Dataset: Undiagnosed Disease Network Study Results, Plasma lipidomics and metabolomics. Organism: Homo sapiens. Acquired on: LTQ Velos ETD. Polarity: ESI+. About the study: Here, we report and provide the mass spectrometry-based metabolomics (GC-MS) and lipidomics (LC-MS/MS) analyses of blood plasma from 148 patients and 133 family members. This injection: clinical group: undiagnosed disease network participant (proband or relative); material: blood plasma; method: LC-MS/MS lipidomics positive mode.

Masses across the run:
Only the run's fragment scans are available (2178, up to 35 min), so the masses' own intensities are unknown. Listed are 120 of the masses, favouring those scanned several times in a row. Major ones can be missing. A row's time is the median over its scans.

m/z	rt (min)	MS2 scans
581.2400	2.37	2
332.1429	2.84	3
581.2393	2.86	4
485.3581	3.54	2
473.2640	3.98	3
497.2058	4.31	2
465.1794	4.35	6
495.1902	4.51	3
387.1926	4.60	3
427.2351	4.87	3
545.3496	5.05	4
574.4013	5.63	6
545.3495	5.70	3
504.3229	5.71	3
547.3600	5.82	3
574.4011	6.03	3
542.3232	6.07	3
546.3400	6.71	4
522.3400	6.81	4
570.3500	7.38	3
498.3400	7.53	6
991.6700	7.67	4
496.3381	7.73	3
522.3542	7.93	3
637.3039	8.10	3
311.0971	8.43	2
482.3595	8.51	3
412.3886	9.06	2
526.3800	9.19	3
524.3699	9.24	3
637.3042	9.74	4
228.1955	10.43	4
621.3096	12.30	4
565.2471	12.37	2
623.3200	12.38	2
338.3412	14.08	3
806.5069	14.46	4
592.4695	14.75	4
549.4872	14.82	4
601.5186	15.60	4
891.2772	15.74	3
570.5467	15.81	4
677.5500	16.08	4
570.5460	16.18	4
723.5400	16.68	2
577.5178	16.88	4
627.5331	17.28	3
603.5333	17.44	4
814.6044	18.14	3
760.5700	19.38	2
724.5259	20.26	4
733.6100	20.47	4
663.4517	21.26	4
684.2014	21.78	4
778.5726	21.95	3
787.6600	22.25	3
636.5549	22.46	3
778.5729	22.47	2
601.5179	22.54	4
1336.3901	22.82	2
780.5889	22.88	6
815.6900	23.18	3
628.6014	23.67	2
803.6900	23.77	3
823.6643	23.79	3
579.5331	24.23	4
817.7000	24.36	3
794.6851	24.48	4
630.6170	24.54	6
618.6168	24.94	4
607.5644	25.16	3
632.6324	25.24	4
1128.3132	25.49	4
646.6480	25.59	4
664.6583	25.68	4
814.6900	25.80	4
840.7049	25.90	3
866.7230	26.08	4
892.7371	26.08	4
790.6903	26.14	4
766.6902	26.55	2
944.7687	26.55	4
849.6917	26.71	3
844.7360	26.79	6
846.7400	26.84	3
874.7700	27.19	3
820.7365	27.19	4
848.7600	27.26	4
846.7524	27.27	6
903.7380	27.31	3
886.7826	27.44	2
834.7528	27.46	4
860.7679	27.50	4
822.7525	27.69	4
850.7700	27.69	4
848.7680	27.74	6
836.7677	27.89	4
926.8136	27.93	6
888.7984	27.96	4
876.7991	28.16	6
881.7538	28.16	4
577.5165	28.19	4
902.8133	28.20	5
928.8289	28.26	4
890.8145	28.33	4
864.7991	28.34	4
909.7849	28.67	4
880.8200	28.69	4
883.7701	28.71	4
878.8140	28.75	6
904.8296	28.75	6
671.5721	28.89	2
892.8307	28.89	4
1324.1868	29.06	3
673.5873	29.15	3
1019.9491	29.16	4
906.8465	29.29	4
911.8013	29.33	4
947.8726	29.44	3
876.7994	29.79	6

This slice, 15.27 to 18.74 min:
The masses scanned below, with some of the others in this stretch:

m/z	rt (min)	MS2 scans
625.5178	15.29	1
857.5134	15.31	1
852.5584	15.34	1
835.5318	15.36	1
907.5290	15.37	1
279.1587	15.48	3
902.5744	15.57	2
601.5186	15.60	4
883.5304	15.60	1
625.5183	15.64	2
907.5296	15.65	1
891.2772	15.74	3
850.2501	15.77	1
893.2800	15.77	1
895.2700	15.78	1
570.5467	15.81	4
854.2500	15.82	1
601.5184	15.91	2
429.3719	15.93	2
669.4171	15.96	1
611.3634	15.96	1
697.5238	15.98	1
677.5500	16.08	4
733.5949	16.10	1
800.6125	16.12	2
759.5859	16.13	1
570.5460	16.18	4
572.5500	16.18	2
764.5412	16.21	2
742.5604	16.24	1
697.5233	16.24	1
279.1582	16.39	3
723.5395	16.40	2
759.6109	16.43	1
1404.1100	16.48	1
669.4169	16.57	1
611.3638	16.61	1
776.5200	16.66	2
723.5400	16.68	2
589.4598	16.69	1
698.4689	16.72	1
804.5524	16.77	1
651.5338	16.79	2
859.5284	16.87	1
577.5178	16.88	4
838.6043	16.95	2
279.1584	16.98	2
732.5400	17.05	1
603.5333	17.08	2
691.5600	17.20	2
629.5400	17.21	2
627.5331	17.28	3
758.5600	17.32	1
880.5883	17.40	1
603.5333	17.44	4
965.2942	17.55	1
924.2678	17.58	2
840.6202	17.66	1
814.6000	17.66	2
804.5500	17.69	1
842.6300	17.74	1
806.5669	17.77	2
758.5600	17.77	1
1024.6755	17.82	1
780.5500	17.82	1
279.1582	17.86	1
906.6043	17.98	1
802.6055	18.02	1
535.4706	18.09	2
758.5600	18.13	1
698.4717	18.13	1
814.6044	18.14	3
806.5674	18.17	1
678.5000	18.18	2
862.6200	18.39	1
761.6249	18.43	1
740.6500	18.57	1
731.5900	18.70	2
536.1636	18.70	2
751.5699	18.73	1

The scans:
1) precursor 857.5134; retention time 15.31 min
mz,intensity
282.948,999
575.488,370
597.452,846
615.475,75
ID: C43H79NaO13P+; most likely C43H79O13P as [M+Na]+. No structure assigned. This scan alone may not settle the call.
Annotated peaks:
- m/z 575.488 C33H67O7+
- m/z 282.948 C6H4O11P+

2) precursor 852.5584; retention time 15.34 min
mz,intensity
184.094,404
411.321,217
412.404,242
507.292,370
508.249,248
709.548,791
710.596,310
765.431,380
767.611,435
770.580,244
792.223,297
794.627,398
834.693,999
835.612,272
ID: Comes out with scan 1, and the two masses fit one molecule, C43H79O13P, as [M+Na]+ there and [M+NH4]+ here. That would make the ion C43H83NO13P+.

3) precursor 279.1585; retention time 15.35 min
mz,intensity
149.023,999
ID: C16H23O4+; most likely C16H22O4 as [M+H]+. No structure assigned. Likely class: Benzene and substituted derivatives.
Ranked candidates for C16H22O4 [M+H]+:
- Diisobutyl phthalate, CC(C)COC(=O)c1ccccc1C(=O)OCC(C)C 0.29
- Dibutyl phthalate, CCCCOC(=O)c1ccccc1C(=O)OCCCC 0.09
- Octyl hydrogen phthalate, CCCCCCCCOC(=O)c1ccccc1C(=O)O 0.06
- MEHP, CCCCC(CC)COC(=O)c1ccccc1C(=O)O 0.06
- something else 0.50
Annotated peaks:
- m/z 149.023 C8H5O3+

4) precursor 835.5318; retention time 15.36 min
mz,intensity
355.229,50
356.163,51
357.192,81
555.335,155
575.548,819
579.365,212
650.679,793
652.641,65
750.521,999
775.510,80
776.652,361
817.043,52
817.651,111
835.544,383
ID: Comes out with scan 1, and together they fit one molecule, C43H79O13P, as [M+Na]+ there and [M+H]+ here. So this ion is probably C43H80O13P+.

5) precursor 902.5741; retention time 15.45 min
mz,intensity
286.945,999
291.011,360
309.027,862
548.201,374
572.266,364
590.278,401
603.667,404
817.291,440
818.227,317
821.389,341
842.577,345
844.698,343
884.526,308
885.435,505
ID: Ion formula probably C47H85NO13P+. This ion alone may not settle the call.

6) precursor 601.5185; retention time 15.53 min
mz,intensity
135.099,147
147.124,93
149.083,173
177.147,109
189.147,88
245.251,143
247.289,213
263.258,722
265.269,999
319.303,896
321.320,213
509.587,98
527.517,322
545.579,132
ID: Ion formula probably C39H69O4+. This scan alone may not settle the call. Much of the strong signal is not assigned to this ion.

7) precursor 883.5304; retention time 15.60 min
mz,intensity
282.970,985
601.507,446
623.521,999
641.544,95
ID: Ion formula probably C47H80O13P+. This scan alone may not settle the call.

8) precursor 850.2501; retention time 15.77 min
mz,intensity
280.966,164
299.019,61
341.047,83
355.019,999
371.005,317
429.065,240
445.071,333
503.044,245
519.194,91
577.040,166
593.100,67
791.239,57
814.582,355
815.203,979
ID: Likely siloxane background ion. This scan alone may not settle the call.

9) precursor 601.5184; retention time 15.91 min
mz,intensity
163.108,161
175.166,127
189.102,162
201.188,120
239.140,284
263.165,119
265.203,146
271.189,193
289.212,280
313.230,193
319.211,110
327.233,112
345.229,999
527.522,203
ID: The ion is C39H69O4+. This scan alone may not settle the call. Much of the strong signal is not assigned to this ion.

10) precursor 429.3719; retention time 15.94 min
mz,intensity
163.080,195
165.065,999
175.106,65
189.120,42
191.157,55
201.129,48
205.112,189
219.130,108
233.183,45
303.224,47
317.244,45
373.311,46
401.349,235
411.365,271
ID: The ion is C29H49O2+. This scan alone may not settle the call. Much of the strong signal is not assigned to this ion.

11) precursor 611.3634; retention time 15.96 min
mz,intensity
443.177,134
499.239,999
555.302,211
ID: Ion formula probably C40H52O3P+.
Ranked candidates for C40H51O3P [M+H]+:
- CC(C)(C)c1ccc(OP(Oc2ccc(-c3ccccc3)cc2)Oc2ccc(C(C)(C)C)cc2C(C)(C)C)c(C(C)(C)C)c1 (in silico) 0.10
- something else 0.90
Annotated peaks:
- m/z 555.302 C36H44O3P+ loss of C4H8
- m/z 499.239 C32H36O3P+
- m/z 443.177 C28H28O3P+

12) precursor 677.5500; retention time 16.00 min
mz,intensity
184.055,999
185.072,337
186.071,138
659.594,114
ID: Ion formula probably C37H76N2O6P+. The selected precursor is its M+2 isotope peak.

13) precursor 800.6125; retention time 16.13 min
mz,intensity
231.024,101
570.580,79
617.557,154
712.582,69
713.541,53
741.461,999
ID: Ion formula probably C45H87NO8P+. This scan alone may not settle the call. Much of the strong signal is not assigned to this ion.

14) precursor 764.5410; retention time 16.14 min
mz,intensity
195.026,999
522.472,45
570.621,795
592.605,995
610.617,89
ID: Ion formula probably C40H79NO10P+. This scan alone may not settle the call.

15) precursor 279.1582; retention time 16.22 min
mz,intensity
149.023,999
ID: C16H23O4+; most likely C16H22O4 as [M+H]+. No structure assigned.
Ranked candidates for C16H22O4 [M+H]+:
- Dibutyl phthalate, CCCCOC(=O)c1ccccc1C(=O)OCCCC 0.27
- Diisobutyl phthalate, CC(C)COC(=O)c1ccccc1C(=O)OCC(C)C 0.07
- Octyl hydrogen phthalate, CCCCCCCCOC(=O)c1ccccc1C(=O)O 0.06
- something else 0.60
Annotated peaks:
- m/z 149.023 C8H5O3+

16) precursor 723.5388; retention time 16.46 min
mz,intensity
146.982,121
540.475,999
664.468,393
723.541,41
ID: A weak lead: SM 34:2;O2, C39H77N2O6P, [M+Na]+.
Annotated peaks:
- m/z 723.541 C39H77N2NaO6P+ precursor
- m/z 664.468 C36H68NNaO6P+ loss of C3H9N
- m/z 540.475 C34H63NNaO2+
- m/z 146.982 C2H5NaO4P+

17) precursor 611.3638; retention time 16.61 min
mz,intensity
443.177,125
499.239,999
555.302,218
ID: Ion formula probably C40H52O3P+.
Ranked candidates for C40H51O3P [M+H]+:
- CC(C)(C)c1ccc(OP(Oc2ccc(-c3ccccc3)cc2)Oc2ccc(C(C)(C)C)cc2C(C)(C)C)c(C(C)(C)C)c1 (in silico) 0.10
- something else 0.90
Annotated peaks:
- m/z 555.302 C36H44O3P+ loss of C4H8
- m/z 499.239 C32H36O3P+
- m/z 443.177 C28H28O3P+

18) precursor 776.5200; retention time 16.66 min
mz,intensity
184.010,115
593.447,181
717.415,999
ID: The ion is C42H76NNaO8P+. This scan alone may not settle the call. Much of the strong signal is not assigned to this ion.

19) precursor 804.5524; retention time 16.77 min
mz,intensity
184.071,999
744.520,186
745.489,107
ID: Ion formula probably C46H79NO8P+. This scan alone may not settle the call.

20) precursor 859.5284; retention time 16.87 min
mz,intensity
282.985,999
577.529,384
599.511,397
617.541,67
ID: C43H81NaO13P+; most likely C43H81O13P as [M+Na]+. No structure assigned. This scan alone may not settle the call.

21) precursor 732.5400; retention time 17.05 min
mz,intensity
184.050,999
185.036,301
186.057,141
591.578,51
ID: Ion formula probably C40H77NO8P+. The selected precursor is its M+2 isotope peak.

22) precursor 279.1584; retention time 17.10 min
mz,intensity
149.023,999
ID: C16H23O4+; most likely C16H22O4 as [M+H]+. No structure assigned.
Ranked candidates for C16H22O4 [M+H]+:
- Dibutyl phthalate, CCCCOC(=O)c1ccccc1C(=O)OCCCC 0.27
- Diisobutyl phthalate, CC(C)COC(=O)c1ccccc1C(=O)OCC(C)C 0.06
- Octyl hydrogen phthalate, CCCCCCCCOC(=O)c1ccccc1C(=O)O 0.05
- something else 0.62
Annotated peaks:
- m/z 149.023 C8H5O3+

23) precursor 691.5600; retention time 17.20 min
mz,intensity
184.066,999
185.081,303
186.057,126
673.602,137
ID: Likely inorganic or metal-containing ion. This scan alone may not settle the call.

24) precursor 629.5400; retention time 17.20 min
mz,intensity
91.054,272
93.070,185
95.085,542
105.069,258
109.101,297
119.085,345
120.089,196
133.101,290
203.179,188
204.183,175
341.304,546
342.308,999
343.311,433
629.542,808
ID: Ion formula probably C41H71O4+. The selected precursor is its M+2 isotope peak.

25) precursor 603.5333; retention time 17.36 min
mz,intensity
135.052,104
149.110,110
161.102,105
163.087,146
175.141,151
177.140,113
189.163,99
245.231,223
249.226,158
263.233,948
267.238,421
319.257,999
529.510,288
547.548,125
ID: Ion formula probably C39H71O4+. Much of the strong signal is not assigned to this ion.

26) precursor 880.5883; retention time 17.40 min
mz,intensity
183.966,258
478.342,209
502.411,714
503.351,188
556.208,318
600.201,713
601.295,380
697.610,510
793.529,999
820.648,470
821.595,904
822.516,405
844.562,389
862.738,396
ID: Ion formula probably C45H87NO13P+.

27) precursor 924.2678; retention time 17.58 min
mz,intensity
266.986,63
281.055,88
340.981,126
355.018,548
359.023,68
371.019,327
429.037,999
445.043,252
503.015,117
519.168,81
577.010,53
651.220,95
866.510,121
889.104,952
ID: Likely siloxane background ion. This scan alone may not settle the call.

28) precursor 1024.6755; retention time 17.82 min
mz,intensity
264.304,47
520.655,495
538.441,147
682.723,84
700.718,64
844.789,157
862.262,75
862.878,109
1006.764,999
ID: Ion formula probably C52H98NO18+. This scan alone may not settle the call. Much of the strong signal is not assigned to this ion.

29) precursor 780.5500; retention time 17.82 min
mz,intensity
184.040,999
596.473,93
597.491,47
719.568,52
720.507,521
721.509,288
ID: C44H79NO8P+; most likely C44H78NO8P as [M+H]+. No structure assigned.
Annotated peaks:
- m/z 720.507 C42H73O7P+•
- m/z 184.040 C11H6NO2+

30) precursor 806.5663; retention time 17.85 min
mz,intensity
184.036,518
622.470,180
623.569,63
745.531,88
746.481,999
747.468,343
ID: Ion formula probably C46H81NO8P+. This scan alone may not settle the call.

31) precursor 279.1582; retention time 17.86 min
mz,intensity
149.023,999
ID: C16H23O4+; most likely C16H22O4 as [M+H]+. No structure assigned. This scan alone may not settle the call.
Ranked candidates for C16H22O4 [M+H]+:
- Dibutyl phthalate, CCCCOC(=O)c1ccccc1C(=O)OCCCC 0.25
- Diisobutyl phthalate, CC(C)COC(=O)c1ccccc1C(=O)OCC(C)C 0.07
- Octyl hydrogen phthalate, CCCCCCCCOC(=O)c1ccccc1C(=O)O 0.06
- something else 0.62
Annotated peaks:
- m/z 149.023 C8H5O3+

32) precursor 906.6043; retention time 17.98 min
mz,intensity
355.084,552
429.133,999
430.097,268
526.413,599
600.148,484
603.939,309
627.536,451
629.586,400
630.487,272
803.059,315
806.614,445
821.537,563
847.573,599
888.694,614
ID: Ion formula probably C47H89NO13P+. This ion alone may not settle the call.

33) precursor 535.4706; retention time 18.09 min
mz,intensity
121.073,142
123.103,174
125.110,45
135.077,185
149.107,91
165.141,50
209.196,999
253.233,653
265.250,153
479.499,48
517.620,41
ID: The ion is C34H63O4+. This scan alone may not settle the call. Much of the strong signal is not assigned to this ion.

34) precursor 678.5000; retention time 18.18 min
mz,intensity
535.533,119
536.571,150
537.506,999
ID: Likely inorganic or metal-containing ion. This scan alone may not settle the call.

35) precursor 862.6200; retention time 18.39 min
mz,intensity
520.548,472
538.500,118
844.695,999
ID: Ion formula probably C46H88NO13+. This scan alone may not settle the call. Much of the strong signal is not assigned to this ion.

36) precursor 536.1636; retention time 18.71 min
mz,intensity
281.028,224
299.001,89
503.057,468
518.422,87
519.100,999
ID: Likely siloxane background ion. This scan alone may not settle the call.

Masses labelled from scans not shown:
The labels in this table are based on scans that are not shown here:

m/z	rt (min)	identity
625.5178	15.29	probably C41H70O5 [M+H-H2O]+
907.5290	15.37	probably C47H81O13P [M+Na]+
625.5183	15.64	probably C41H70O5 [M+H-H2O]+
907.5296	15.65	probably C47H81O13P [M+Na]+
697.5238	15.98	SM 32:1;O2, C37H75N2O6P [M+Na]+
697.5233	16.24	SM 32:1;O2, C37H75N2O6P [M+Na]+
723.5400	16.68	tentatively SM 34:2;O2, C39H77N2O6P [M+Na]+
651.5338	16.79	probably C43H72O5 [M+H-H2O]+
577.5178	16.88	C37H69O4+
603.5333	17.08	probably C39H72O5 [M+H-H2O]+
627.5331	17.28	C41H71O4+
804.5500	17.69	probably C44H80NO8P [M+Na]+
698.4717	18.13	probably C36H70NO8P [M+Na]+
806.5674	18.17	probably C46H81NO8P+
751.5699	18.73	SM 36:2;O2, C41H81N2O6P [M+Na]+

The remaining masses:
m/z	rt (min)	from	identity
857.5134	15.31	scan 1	probably C43H79O13P [M+Na]+
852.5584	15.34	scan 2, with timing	probably [M+NH4]+ of the molecule that gives 857.5134 (C43H79O13P)
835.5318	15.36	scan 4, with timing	probably [M+H]+ of the molecule that gives 857.5134 (C43H79O13P)
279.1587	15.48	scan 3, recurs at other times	probably C16H22O4 [M+H]+ (perhaps background, or a peak's tail)
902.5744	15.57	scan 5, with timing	probably [M+NH4]+ of the molecule that gives 907.5296 (C47H81O13P)
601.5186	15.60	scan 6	tentatively C39H69O4+ (the spectrum may be mixed)
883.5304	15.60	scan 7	tentatively C47H80O13P+
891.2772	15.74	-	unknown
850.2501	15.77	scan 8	probably a siloxane background ion
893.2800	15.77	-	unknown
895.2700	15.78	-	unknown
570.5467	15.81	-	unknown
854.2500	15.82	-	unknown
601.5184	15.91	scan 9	probably C39H69O4+ (the spectrum may be mixed)
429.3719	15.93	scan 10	probably C29H49O2+ (the spectrum may be mixed)
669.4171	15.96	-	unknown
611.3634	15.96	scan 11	tentatively C40H52O3P+
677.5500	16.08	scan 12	perhaps an isotope peak of C37H76N2O6P+
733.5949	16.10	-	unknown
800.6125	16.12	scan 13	tentatively C45H87NO8P+ (the spectrum may be mixed)
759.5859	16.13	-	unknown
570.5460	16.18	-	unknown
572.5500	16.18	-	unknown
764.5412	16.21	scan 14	tentatively C40H79NO10P+
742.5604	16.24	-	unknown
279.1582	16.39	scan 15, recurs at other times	probably C16H22O4 [M+H]+ (perhaps background, or a peak's tail)
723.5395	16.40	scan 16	tentatively SM 34:2;O2, C39H77N2O6P [M+Na]+
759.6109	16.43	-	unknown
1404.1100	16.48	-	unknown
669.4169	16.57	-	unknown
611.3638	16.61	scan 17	tentatively C40H52O3P+
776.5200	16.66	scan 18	probably C42H76NNaO8P+ (the spectrum may be mixed)
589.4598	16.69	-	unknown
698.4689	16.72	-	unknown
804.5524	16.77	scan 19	tentatively C46H79NO8P+
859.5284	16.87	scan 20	probably C43H81O13P [M+Na]+
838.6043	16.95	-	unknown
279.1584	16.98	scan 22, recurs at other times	probably C16H22O4 [M+H]+ (perhaps background, or a peak's tail)
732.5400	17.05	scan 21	perhaps an isotope peak of C40H77NO8P+
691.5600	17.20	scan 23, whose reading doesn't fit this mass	unknown
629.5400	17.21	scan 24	perhaps an isotope peak of C41H71O4+
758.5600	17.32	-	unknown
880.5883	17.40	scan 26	tentatively C45H87NO13P+
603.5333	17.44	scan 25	tentatively C39H71O4+ (the spectrum may be mixed)
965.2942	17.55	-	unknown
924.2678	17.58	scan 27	probably a siloxane background ion
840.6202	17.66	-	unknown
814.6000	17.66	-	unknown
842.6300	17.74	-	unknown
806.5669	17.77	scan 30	tentatively C46H81NO8P+
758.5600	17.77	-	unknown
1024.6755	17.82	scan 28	tentatively C52H98NO18+ (the spectrum may be mixed)
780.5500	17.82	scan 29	probably C44H78NO8P [M+H]+
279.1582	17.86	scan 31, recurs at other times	probably C16H22O4 [M+H]+ (perhaps background, or a peak's tail)
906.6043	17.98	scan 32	tentatively C47H89NO13P+
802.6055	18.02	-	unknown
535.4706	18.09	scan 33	probably C34H63O4+ (the spectrum may be mixed)
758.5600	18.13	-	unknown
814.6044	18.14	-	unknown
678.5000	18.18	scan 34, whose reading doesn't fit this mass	unknown
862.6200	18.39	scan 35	tentatively C46H88NO13+ (the spectrum may be mixed)
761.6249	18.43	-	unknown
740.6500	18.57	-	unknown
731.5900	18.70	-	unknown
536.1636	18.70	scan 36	probably a siloxane background ion

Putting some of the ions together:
- At 15.31 min, 3 masses probably come from one molecule, C43H79O13P: 857.5134 [M+Na]+, 835.5318 [M+H]+ and 852.5584 [M+NH4]+.
- At 15.65 min, 2 masses probably come from one molecule, C47H81O13P: 907.5296 [M+Na]+ and 902.5744 [M+NH4]+.